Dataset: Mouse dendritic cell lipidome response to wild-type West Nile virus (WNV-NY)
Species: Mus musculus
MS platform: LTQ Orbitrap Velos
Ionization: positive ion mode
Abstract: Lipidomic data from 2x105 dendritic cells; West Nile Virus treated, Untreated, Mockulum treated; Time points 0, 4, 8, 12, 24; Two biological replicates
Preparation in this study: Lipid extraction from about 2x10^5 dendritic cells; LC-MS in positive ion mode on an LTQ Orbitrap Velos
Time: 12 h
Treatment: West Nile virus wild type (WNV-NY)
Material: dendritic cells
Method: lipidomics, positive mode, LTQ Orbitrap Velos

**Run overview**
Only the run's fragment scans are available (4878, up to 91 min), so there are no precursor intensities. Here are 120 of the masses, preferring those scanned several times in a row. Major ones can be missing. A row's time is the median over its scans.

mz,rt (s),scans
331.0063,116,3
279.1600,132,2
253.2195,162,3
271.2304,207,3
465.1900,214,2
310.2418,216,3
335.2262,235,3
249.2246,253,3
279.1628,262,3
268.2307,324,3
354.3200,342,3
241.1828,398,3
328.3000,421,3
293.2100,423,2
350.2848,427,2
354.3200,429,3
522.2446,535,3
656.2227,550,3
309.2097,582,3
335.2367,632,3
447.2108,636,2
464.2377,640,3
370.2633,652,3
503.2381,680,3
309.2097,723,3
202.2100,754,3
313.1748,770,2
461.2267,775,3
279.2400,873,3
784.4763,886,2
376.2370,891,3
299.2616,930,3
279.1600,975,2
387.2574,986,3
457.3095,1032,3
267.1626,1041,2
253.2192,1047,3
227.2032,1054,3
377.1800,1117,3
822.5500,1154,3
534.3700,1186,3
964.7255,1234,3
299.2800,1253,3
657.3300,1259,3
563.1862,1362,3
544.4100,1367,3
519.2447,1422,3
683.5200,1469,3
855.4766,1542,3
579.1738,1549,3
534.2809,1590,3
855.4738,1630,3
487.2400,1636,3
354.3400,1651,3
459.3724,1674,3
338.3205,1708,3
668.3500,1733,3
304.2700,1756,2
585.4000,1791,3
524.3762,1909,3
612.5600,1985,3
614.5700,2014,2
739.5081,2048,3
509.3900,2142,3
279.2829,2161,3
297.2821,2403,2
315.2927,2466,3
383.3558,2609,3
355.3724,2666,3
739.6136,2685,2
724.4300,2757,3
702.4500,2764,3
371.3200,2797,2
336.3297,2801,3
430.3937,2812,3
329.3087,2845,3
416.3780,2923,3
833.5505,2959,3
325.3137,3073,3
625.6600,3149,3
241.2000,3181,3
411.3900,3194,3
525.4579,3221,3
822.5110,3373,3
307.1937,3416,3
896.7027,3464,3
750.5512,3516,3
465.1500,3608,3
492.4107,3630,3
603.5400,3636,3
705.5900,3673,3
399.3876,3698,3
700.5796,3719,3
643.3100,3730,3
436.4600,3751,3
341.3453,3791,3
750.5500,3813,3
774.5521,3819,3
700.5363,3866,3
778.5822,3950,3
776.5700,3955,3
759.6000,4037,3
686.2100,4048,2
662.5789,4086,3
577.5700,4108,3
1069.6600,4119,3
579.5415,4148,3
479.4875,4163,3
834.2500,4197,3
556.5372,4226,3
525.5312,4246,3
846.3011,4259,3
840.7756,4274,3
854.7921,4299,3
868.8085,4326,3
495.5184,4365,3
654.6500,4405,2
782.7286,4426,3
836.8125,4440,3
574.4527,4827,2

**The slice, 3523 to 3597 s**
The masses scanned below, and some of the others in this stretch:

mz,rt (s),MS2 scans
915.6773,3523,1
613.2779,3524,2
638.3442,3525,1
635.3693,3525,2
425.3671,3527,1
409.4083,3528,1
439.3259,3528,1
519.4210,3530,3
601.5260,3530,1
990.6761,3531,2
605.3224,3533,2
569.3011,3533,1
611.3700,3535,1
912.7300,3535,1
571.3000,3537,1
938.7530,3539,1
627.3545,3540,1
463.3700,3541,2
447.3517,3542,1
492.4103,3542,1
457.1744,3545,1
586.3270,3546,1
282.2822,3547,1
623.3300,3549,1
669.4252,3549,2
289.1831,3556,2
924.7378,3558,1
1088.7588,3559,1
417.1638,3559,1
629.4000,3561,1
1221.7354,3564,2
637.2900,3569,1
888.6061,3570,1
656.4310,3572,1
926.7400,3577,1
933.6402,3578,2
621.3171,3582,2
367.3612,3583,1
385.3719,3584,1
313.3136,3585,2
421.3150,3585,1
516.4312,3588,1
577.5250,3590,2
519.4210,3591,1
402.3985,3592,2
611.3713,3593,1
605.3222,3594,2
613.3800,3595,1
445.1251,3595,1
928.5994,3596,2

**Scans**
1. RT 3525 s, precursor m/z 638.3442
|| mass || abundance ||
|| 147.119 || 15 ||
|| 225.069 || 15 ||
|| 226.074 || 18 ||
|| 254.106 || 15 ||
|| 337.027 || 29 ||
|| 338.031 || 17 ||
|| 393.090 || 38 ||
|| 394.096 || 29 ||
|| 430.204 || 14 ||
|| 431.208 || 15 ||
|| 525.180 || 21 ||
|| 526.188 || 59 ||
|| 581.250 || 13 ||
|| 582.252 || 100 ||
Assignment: Best ion formula, uncertain: C33H54NO7P2+. This ion alone may not settle the call.

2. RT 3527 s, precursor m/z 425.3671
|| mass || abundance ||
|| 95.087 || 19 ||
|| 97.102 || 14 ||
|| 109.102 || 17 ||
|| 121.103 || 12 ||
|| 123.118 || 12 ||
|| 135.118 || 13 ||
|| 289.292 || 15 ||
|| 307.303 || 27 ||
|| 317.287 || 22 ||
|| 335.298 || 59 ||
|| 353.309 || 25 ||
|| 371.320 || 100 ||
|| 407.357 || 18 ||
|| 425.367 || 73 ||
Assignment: Ion formula C26H49O4+; adduct and structure open. Confidence 0.93.
Fragment ions:
  425.367 = C26H49O4+ (precursor)
  407.357 = C26H47O3+ (loss of H2O)
  371.320 = C22H43O4+ (loss of C4H6)
  353.309 = C22H41O3+ (loss of C4H8O)
  335.298 = C22H39O2+ (loss of C4H10O2)
  307.303 = C21H39O+ (loss of C5H10O3)
  289.292 = C21H37+ (loss of C5H12O4)
  135.118 = C10H15+
  123.118 = C9H15+
  121.103 = C9H13+
  109.102 = C8H13+
  97.102 = C7H13+
  95.087 = C7H11+

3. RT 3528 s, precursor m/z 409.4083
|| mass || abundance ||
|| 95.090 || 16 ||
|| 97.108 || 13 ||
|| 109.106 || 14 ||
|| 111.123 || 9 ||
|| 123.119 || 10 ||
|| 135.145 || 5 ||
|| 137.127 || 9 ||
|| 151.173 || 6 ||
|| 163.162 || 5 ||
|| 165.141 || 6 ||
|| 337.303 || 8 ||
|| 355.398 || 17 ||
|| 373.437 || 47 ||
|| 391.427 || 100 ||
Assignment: Best ion formula, uncertain: C27H53O2+. A better scan would help confirm this.

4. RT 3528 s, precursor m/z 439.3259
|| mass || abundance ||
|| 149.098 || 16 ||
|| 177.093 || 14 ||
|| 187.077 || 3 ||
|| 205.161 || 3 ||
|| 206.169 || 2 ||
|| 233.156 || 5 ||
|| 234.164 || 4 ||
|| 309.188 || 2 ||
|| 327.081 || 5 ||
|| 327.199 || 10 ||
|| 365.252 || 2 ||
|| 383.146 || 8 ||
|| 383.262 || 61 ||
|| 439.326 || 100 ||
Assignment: Best ion formula, uncertain: C29H43O3+. Confidence 0.51.
Fragment ions:
  439.326 = C29H43O3+ (precursor)
  383.262 = C25H35O3+ (loss of C4H8)
  327.199 = C21H27O3+ (loss of C8H16)
  233.156 = C15H21O2+
  205.161 = C14H21O+
  187.077 = C12H11O2+
  177.093 = C11H13O2+
  149.098 = C10H13O+
Ranked candidates for C29H42O3 [M+H]+:
  0.14 bis(3,5-ditert-butyl-4-hydroxyphenyl)methanone, CC(C)(C)c1cc(C(=O)c2cc(C(C)(C)C)c(O)c(C(C)(C)C)c2)cc(C(C)(C)C)c1O
  0.08 (2,4-ditert-butylphenyl) 3,5-ditert-butyl-4-hydroxybenzoate, CC(C)(C)c1ccc(OC(=O)c2cc(C(C)(C)C)c(O)c(C(C)(C)C)c2)c(C(C)(C)C)c1
  0.04 bis(2,6-ditert-butyl-4-hydroxyphenyl)methanone, CC(C)(C)c1cc(O)cc(C(C)(C)C)c1C(=O)c1c(C(C)(C)C)cc(O)cc1C(C)(C)C
  0.74 something else

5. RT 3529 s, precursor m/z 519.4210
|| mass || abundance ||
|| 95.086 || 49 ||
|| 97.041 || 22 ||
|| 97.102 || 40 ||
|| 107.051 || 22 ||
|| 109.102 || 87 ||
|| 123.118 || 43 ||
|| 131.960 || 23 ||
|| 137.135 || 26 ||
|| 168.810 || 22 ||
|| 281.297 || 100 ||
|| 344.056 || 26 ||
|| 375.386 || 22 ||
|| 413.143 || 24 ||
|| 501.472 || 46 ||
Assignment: Small ions: 137.135 C10H17+, 97.102 C7H13+. Candidate ion formulas, none certain: C31H55N2O4+ 0.16.

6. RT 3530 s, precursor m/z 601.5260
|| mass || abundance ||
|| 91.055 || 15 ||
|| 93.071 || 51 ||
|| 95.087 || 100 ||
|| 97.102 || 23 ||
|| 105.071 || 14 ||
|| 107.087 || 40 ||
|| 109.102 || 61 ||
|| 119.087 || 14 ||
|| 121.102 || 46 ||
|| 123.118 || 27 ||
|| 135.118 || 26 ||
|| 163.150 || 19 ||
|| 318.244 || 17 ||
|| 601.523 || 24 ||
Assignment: Likely formula C39H70O5 ([M+H-H2O]+, ion C39H69O4+). Confidence 0.96.
Fragment ions:
  601.523 = C39H69O4+ (precursor)
  163.150 = C12H19+
  135.118 = C10H15+
  123.118 = C9H15+
  121.102 = C9H13+
  119.087 = C9H11+
  109.102 = C8H13+
  107.087 = C8H11+
  105.071 = C8H9+
  97.102 = C7H13+
  95.087 = C7H11+
  93.071 = C7H9+
  91.055 = C7H7+

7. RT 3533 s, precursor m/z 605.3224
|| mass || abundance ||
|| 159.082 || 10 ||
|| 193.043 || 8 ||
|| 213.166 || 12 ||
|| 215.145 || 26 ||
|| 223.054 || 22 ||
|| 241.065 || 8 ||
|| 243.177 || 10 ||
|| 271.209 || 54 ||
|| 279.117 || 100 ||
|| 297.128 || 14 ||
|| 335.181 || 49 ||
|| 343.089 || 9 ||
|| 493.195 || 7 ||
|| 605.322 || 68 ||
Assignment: Bis (2,4-di-tert-butylphenyl) pentaerythritol diphosphite, CC(C)(C)c1ccc(OP2OCC3(CO2)COP(Oc2ccc(C(C)(C)C)cc2C(C)(C)C)OC3)c(C(C)(C)C)c1 or a close isomer (C33H50O6P2, [M+H]+). Confidence 0.91. Likely class: Benzene and substituted derivatives.
Fragment ions:
  605.322 = C33H51O6P2+ (precursor)
  493.195 = C25H35O6P2+ (loss of C8H16)
  343.089 = C15H21O5P2+
  271.209 = C19H27O+
  243.177 = C17H23O+
  215.145 = C15H19O+
  213.166 = C16H21+
  159.082 = C11H11O+
Ranked candidates for C33H50O6P2 [M+H]+:
  0.41 Bis (2,4-di-tert-butylphenyl) pentaerythritol diphosphite, CC(C)(C)c1ccc(OP2OCC3(CO2)COP(Oc2ccc(C(C)(C)C)cc2C(C)(C)C)OC3)c(C(C)(C)C)c1
  0.59 something else

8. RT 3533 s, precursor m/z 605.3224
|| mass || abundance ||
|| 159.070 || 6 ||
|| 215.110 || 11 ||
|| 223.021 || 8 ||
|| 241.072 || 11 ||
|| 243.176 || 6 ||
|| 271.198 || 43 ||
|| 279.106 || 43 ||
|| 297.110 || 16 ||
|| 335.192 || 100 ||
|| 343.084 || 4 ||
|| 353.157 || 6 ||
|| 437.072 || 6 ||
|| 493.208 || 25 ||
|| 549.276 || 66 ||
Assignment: [M+H]+ of C33H50O6P2, probably Bis (2,4-di-tert-butylphenyl) pentaerythritol diphosphite, CC(C)(C)c1ccc(OP2OCC3(CO2)COP(Oc2ccc(C(C)(C)C)cc2C(C)(C)C)OC3)c(C(C)(C)C)c1. A better scan would help confirm this. Confidence 0.73.
Fragment ions:
  243.176 = C17H23O+
  215.110 = C14H15O2+
Ranked candidates for C33H50O6P2 [M+H]+:
  0.73 Bis (2,4-di-tert-butylphenyl) pentaerythritol diphosphite, CC(C)(C)c1ccc(OP2OCC3(CO2)COP(Oc2ccc(C(C)(C)C)cc2C(C)(C)C)OC3)c(C(C)(C)C)c1
  0.27 something else

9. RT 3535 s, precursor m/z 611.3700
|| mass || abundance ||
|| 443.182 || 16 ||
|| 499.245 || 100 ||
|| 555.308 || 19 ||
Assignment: Best ion formula, uncertain: C40H52O3P+. Confidence 0.66. Likely class: Benzene and substituted derivatives.
Fragment ions:
  555.308 = C36H44O3P+ (loss of C4H8)
  499.245 = C32H36O3P+ (loss of C8H16)
  443.182 = C28H28O3P+ (loss of C12H24)
Ranked candidates for C40H51O3P [M+H]+:
  0.10 CC(C)(C)c1ccc(OP(Oc2ccc(-c3ccccc3)cc2)Oc2ccc(C(C)(C)C)cc2C(C)(C)C)c(C(C)(C)C)c1 (in silico)
  0.90 something else

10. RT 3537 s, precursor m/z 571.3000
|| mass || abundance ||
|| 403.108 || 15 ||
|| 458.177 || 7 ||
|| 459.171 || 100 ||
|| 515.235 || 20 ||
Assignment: Tentatively Belfosdil, CCCCOP(=O)(CC(CCOc1ccccc1)CP(=O)(OCCCC)OCCCC)OCCCC or a related isomer (C27H50O7P2, [M+Na]+). Confidence 0.64.
Fragment ions:
  515.235 = C23H42NaO7P2+ (loss of C4H8)
  459.171 = C19H34NaO7P2+ (loss of C8H16)
  403.108 = C15H26NaO7P2+ (loss of C12H24)
Ranked candidates for C27H50O7P2 [M+Na]+:
  0.31 Belfosdil, CCCCOP(=O)(CC(CCOc1ccccc1)CP(=O)(OCCCC)OCCCC)OCCCC
  0.69 something else

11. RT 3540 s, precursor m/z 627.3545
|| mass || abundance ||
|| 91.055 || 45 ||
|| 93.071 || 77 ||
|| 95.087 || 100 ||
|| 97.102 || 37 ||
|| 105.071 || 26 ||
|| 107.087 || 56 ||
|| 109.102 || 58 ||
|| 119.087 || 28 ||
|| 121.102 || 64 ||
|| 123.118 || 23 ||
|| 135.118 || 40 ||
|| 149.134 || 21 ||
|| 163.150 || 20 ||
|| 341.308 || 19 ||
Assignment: Small ions: 97.102 C7H13+. Candidate ion formulas, none certain: C36H51O9+ 0.10.

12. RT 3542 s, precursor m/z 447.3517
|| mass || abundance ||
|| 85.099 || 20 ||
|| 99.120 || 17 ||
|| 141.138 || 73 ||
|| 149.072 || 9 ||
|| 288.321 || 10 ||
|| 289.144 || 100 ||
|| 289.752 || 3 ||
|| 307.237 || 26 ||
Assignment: Best ion formula, uncertain: C26H48NaO4+. This ion alone may not settle the call. Some main peaks are unassigned, so the spectrum may be mixed.

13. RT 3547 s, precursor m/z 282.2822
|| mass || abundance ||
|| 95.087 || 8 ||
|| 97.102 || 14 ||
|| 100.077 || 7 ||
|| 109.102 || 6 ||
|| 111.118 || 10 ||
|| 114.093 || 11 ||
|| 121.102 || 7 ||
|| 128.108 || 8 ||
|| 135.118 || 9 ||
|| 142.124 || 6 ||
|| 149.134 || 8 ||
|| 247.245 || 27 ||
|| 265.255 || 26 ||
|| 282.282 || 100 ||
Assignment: A weak lead: FA 18:1 amide, C18H35NO, [M+H]+. Confidence 0.53.
Fragment ions:
  282.282 = C18H36NO+ (precursor)
  265.255 = C18H33O+ (loss of NH3)
  247.245 = C18H31+ (loss of H2O + NH3)
  149.134 = C11H17+
  142.124 = C8H16NO+ (loss of C10H20)
  135.118 = C10H15+
  128.108 = C7H14NO+ (loss of C11H22)
  121.102 = C9H13+
  114.093 = C6H12NO+ (loss of C12H24)
  111.118 = C8H15+ (loss of C10H21NO)
  109.102 = C8H13+ (loss of C10H23NO)
  100.077 = C5H10NO+ (loss of C13H26)
  97.102 = C7H13+ (loss of C11H23NO)
  95.087 = C7H11+ (loss of C11H25NO)

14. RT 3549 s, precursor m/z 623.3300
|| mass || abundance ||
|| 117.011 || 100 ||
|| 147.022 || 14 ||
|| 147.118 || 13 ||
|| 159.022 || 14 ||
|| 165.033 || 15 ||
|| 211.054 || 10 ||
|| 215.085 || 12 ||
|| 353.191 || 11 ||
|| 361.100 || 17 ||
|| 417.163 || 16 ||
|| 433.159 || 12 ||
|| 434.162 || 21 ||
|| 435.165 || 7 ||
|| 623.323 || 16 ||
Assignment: Candidate ion formulas, none certain: C33H53O7P2+ 0.18.

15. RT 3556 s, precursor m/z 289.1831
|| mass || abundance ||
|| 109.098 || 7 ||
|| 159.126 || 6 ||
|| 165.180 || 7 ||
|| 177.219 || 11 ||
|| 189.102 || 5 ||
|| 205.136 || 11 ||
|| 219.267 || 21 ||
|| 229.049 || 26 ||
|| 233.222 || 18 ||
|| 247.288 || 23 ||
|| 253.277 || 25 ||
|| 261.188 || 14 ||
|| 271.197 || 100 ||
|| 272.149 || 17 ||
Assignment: Best ion formula, uncertain: C18H25O3+. A better scan would help confirm this. Some main peaks are unassigned, so the spectrum may be mixed.

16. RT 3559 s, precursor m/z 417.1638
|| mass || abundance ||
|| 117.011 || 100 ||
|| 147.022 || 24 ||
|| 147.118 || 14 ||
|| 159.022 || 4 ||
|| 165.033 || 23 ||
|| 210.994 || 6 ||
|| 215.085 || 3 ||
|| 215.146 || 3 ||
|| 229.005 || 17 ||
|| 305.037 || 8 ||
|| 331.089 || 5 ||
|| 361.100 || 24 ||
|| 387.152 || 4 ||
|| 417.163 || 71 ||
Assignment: Tentatively CC(C)(C)c1ccc(OP2OCC3(COP(O)OC3)CO2)c(C(C)(C)C)c1 or a related isomer (C19H30O6P2, [M+H]+). Confidence 0.52.
Fragment ions:
  417.163 = C19H31O6P2+ (precursor)
  361.100 = C15H23O6P2+ (loss of C4H8)
  331.089 = C14H21O5P2+ (loss of C5H10O)
  305.037 = C11H15O6P2+ (loss of C8H16)
  159.022 = C6H8O3P+
  147.118 = C11H15+
  147.022 = C5H8O3P+
Ranked candidates for C19H30O6P2 [M+H]+:
  0.35 CC(C)(C)c1ccc(OP2OCC3(COP(O)OC3)CO2)c(C(C)(C)C)c1
  0.03 CC(C)(C)c1cccc(C(C)(C)C)c1OP1OCC2(COP(O)OC2)CO1 (in silico)
  0.62 something else

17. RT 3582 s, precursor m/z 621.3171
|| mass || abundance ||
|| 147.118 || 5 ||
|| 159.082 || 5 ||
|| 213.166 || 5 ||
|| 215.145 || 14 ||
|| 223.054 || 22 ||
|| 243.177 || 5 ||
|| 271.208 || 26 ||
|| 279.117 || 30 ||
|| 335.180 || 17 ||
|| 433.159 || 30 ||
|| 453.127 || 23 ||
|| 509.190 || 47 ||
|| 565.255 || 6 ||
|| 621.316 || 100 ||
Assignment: Likely formula C33H50O7P2 ([M+H]+, ion C33H51O7P2+). Confidence 0.96.
Fragment ions:
  621.316 = C33H51O7P2+ (precursor)
  565.255 = C29H43O7P2+ (loss of C4H8)
  509.190 = C25H35O7P2+ (loss of C8H16)
  453.127 = C21H27O7P2+ (loss of C12H24)
  433.159 = C19H31O7P2+ (loss of C14H20)
  271.208 = C19H27O+
  243.177 = C17H23O+
  215.145 = C15H19O+
  213.166 = C16H21+
  159.082 = C11H11O+
  147.118 = C11H15+

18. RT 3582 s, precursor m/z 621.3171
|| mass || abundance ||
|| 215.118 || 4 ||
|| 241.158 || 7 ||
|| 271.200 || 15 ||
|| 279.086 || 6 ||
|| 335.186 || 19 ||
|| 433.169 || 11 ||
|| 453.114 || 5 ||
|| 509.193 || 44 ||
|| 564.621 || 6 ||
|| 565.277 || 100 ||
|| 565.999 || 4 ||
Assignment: Ion formula C33H51O7P2+; adduct and structure open. A better scan would help confirm this.

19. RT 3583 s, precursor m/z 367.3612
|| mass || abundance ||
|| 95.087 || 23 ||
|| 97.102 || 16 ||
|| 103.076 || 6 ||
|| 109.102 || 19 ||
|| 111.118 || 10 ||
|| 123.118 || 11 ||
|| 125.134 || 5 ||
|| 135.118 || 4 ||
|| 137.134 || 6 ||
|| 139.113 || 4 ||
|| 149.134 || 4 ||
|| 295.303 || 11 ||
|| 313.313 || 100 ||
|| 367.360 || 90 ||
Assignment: Ion formula C24H47O2+; adduct and structure open. Confidence 0.92.
Fragment ions:
  367.360 = C24H47O2+ (precursor)
  313.313 = C20H41O2+ (loss of C4H6)
  295.303 = C20H39O+ (loss of C4H8O)
  149.134 = C11H17+
  139.113 = C9H15O+
  137.134 = C10H17+
  135.118 = C10H15+
  125.134 = C9H17+
  123.118 = C9H15+
  111.118 = C8H15+
  109.102 = C8H13+
  103.076 = C5H11O2+
  97.102 = C7H13+
  95.087 = C7H11+

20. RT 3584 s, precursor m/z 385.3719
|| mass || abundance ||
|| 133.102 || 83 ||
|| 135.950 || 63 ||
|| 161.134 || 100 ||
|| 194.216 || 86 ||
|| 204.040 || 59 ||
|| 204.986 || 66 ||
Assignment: Best ion formula, uncertain: C24H49O3+. A better scan would help confirm this.

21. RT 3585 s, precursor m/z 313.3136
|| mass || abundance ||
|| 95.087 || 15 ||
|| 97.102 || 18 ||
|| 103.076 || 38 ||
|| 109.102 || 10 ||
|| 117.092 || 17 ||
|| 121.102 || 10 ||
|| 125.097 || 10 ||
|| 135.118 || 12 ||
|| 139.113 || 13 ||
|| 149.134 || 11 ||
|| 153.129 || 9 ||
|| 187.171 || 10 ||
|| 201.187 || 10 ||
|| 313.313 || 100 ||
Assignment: Ion formula C20H41O2+; adduct and structure open. Confidence 1.00. Likely class: Fatty Acyls.
Fragment ions:
  313.313 = C20H41O2+ (precursor)
  201.187 = C12H25O2+ (loss of C8H16)
  187.171 = C11H23O2+ (loss of C9H18)
  153.129 = C10H17O+
  149.134 = C11H17+
  139.113 = C9H15O+
  135.118 = C10H15+
  125.097 = C8H13O+
  121.102 = C9H13+
  117.092 = C6H13O2+ (loss of C14H28)
  109.102 = C8H13+
  103.076 = C5H11O2+
  97.102 = C7H13+
  95.087 = C7H11+

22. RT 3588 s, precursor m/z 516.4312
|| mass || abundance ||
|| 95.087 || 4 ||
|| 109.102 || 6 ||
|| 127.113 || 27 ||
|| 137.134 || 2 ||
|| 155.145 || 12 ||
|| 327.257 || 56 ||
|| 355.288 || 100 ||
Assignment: Likely formula C29H54O6 ([M+NH4]+, ion C29H58NO6+). Confidence 0.99.
Fragment ions:
  355.288 = C21H39O4+ (loss of C8H19NO2)
  327.257 = C19H35O4+ (loss of C10H23NO2)
  155.145 = C10H19O+
  127.113 = C8H15O+
  109.102 = C8H13+

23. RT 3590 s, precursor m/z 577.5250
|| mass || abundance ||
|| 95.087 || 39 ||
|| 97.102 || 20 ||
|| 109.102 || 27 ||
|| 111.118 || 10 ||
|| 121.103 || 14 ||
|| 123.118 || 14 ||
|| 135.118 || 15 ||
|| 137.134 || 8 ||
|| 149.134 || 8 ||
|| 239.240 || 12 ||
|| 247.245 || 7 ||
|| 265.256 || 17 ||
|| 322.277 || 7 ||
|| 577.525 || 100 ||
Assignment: Likely formula C37H70O5 ([M+H-H2O]+, ion C37H69O4+). Confidence 0.94.
Fragment ions:
  577.525 = C37H69O4+ (precursor)
  265.256 = C18H33O+
  247.245 = C18H31+
  239.240 = C16H31O+
  149.134 = C11H17+
  137.134 = C10H17+
  135.118 = C10H15+
  123.118 = C9H15+
  121.103 = C9H13+
  111.118 = C8H15+
  109.102 = C8H13+
  97.102 = C7H13+
  95.087 = C7H11+

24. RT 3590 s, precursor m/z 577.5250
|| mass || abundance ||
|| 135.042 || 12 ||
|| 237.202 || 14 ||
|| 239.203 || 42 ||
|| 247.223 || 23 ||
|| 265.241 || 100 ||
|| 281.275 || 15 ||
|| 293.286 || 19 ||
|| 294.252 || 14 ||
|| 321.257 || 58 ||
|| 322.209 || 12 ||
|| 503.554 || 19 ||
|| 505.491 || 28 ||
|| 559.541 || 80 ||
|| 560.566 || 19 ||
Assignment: Ion formula C37H69O4+; adduct and structure open. A better scan would help confirm this. Some main peaks are unassigned, so the spectrum may be mixed.

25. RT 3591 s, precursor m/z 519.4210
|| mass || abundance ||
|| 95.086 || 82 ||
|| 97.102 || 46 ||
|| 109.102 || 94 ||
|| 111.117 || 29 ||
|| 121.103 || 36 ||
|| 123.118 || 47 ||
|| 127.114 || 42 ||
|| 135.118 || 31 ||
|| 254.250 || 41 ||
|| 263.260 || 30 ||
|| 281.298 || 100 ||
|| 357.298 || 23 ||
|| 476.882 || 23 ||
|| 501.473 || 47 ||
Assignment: Small ions: 111.117 C8H15+, 97.102 C7H13+. Candidate ion formulas, none certain: C31H55N2O4+ 0.09.

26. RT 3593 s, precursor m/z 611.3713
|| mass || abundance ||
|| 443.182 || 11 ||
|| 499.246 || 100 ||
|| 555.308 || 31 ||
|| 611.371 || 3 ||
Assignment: Best ion formula, uncertain: C40H52O3P+. Confidence 0.66.
Fragment ions:
  611.371 = C40H52O3P+ (precursor)
  555.308 = C36H44O3P+ (loss of C4H8)
  499.246 = C32H36O3P+ (loss of C8H16)
  443.182 = C28H28O3P+ (loss of C12H24)
Ranked candidates for C40H51O3P [M+H]+:
  0.10 CC(C)(C)c1ccc(OP(Oc2ccc(-c3ccccc3)cc2)Oc2ccc(C(C)(C)C)cc2C(C)(C)C)c(C(C)(C)C)c1 (in silico)
  0.90 something else

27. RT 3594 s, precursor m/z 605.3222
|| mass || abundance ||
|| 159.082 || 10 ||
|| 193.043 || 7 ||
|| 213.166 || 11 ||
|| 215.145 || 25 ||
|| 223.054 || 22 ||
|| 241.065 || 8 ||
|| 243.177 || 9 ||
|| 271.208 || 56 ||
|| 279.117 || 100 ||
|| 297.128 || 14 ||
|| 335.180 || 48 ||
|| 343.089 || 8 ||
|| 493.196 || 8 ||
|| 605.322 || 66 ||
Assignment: Bis (2,4-di-tert-butylphenyl) pentaerythritol diphosphite, CC(C)(C)c1ccc(OP2OCC3(CO2)COP(Oc2ccc(C(C)(C)C)cc2C(C)(C)C)OC3)c(C(C)(C)C)c1 or a close isomer (C33H50O6P2, [M+H]+). Confidence 0.91. Likely class: Benzene and substituted derivatives.
Fragment ions:
  605.322 = C33H51O6P2+ (precursor)
  493.196 = C25H35O6P2+ (loss of C8H16)
  343.089 = C15H21O5P2+
  271.208 = C19H27O+
  243.177 = C17H23O+
  215.145 = C15H19O+
  213.166 = C16H21+
  159.082 = C11H11O+
Ranked candidates for C33H50O6P2 [M+H]+:
  0.41 Bis (2,4-di-tert-butylphenyl) pentaerythritol diphosphite, CC(C)(C)c1ccc(OP2OCC3(CO2)COP(Oc2ccc(C(C)(C)C)cc2C(C)(C)C)OC3)c(C(C)(C)C)c1
  0.59 something else

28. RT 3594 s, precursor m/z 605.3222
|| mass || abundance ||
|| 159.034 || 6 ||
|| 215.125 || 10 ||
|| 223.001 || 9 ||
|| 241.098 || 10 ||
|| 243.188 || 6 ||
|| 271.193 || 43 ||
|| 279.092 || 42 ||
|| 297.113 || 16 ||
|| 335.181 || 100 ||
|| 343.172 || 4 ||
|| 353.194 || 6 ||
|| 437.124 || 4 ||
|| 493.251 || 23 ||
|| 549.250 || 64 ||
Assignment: Best ion formula, uncertain: C33H51O6P2+. A better scan would help confirm this. Confidence 0.89.
Fragment ions:
  159.034 = C3H13O3P2+
Ranked candidates for C33H50O6P2 [M+H]+:
  0.42 Bis (2,4-di-tert-butylphenyl) pentaerythritol diphosphite, CC(C)(C)c1ccc(OP2OCC3(CO2)COP(Oc2ccc(C(C)(C)C)cc2C(C)(C)C)OC3)c(C(C)(C)C)c1
  0.07 CC(C)Cc1ccc(OP2OCC3(COP(Oc4ccc(C(C)(C)C)cc4CC(C)C)OC3)CO2)c(C(C)(C)C)c1
  0.06 CC(C)(C)c1cccc(C(C)(C)C)c1OP1OCC2(CO1)COP(Oc1c(C(C)(C)C)cccc1C(C)(C)C)OC2
  0.03 CC(C)(C)c1ccc(OP2COC3(CO2)COP(Oc2ccc(C(C)(C)C)cc2C(C)(C)C)OC3)c(C(C)(C)C)c1
  0.03 CC(C)(C)c1ccc(C(C)(C)C)c(OP2OCC3(CO2)COP(Oc2cc(C(C)(C)C)ccc2C(C)(C)C)OC3)c1
  0.39 something else

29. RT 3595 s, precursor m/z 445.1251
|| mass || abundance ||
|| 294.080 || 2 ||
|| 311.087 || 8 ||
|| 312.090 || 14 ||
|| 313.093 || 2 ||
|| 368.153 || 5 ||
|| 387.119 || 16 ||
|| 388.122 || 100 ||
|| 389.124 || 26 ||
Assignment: Likely metal adduct ion. Confidence 0.52.

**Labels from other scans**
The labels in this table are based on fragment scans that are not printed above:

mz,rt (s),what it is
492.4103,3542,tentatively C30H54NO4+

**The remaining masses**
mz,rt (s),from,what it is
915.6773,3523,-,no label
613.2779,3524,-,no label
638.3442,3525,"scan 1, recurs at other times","tentatively C33H54NO7P2+ (perhaps background, or a peak's tail)"
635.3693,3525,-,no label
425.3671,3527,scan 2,C26H49O4+
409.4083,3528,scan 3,tentatively C27H53O2+
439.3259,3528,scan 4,tentatively C29H43O3+
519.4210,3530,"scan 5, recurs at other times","no label (perhaps background, or a peak's tail)"
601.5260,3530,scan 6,probably C39H70O5 [M+H-H2O]+
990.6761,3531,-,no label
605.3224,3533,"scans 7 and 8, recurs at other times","Bis (2,4-di-tert-butylphenyl) pentaerythritol diphosphite or an isomer, C33H50O6P2 [M+H]+, usually a lab contaminant (perhaps background, or a peak's tail)"
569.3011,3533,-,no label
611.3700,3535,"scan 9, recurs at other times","tentatively C40H52O3P+ (perhaps background, or a peak's tail)"
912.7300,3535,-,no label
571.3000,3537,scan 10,"tentatively Belfosdil or an isomer, C27H50O7P2 [M+Na]+"
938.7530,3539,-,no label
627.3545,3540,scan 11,no label
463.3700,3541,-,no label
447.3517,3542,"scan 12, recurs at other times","tentatively C26H48NaO4+ (the spectrum may be mixed) (perhaps background, or a peak's tail)"
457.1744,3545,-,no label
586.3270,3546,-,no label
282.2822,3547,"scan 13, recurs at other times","tentatively FA 18:1 amide, C18H35NO [M+H]+, usually a lab contaminant (perhaps background, or a peak's tail)"
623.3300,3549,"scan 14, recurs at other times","no label (perhaps background, or a peak's tail)"
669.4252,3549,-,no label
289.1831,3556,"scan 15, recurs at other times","tentatively C18H25O3+ (the spectrum may be mixed) (perhaps background, or a peak's tail)"
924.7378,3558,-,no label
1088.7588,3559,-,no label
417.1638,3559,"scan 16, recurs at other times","tentatively CC(C)(C)c1ccc(OP2OCC3(COP(O)OC3)CO2)c(C(C)(C)C)c1 or an isomer, C19H30O6P2 [M+H]+, usually a lab contaminant (perhaps background, or a peak's tail)"
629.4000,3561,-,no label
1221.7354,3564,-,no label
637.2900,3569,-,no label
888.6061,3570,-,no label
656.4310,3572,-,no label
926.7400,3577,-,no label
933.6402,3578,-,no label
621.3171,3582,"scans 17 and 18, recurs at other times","probably C33H50O7P2 [M+H]+ (perhaps background, or a peak's tail)"
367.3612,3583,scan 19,C24H47O2+
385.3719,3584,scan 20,tentatively C24H49O3+
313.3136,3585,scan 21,C20H41O2+
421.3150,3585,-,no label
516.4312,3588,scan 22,probably C29H54O6 [M+NH4]+
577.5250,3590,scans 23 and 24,probably C37H70O5 [M+H-H2O]+
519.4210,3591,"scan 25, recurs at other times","no label (perhaps background, or a peak's tail)"
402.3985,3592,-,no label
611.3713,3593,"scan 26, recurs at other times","tentatively C40H52O3P+ (perhaps background, or a peak's tail)"
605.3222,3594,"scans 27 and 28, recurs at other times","Bis (2,4-di-tert-butylphenyl) pentaerythritol diphosphite or an isomer, C33H50O6P2 [M+H]+, usually a lab contaminant (perhaps background, or a peak's tail)"
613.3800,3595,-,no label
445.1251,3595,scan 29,probably a metal adduct ion
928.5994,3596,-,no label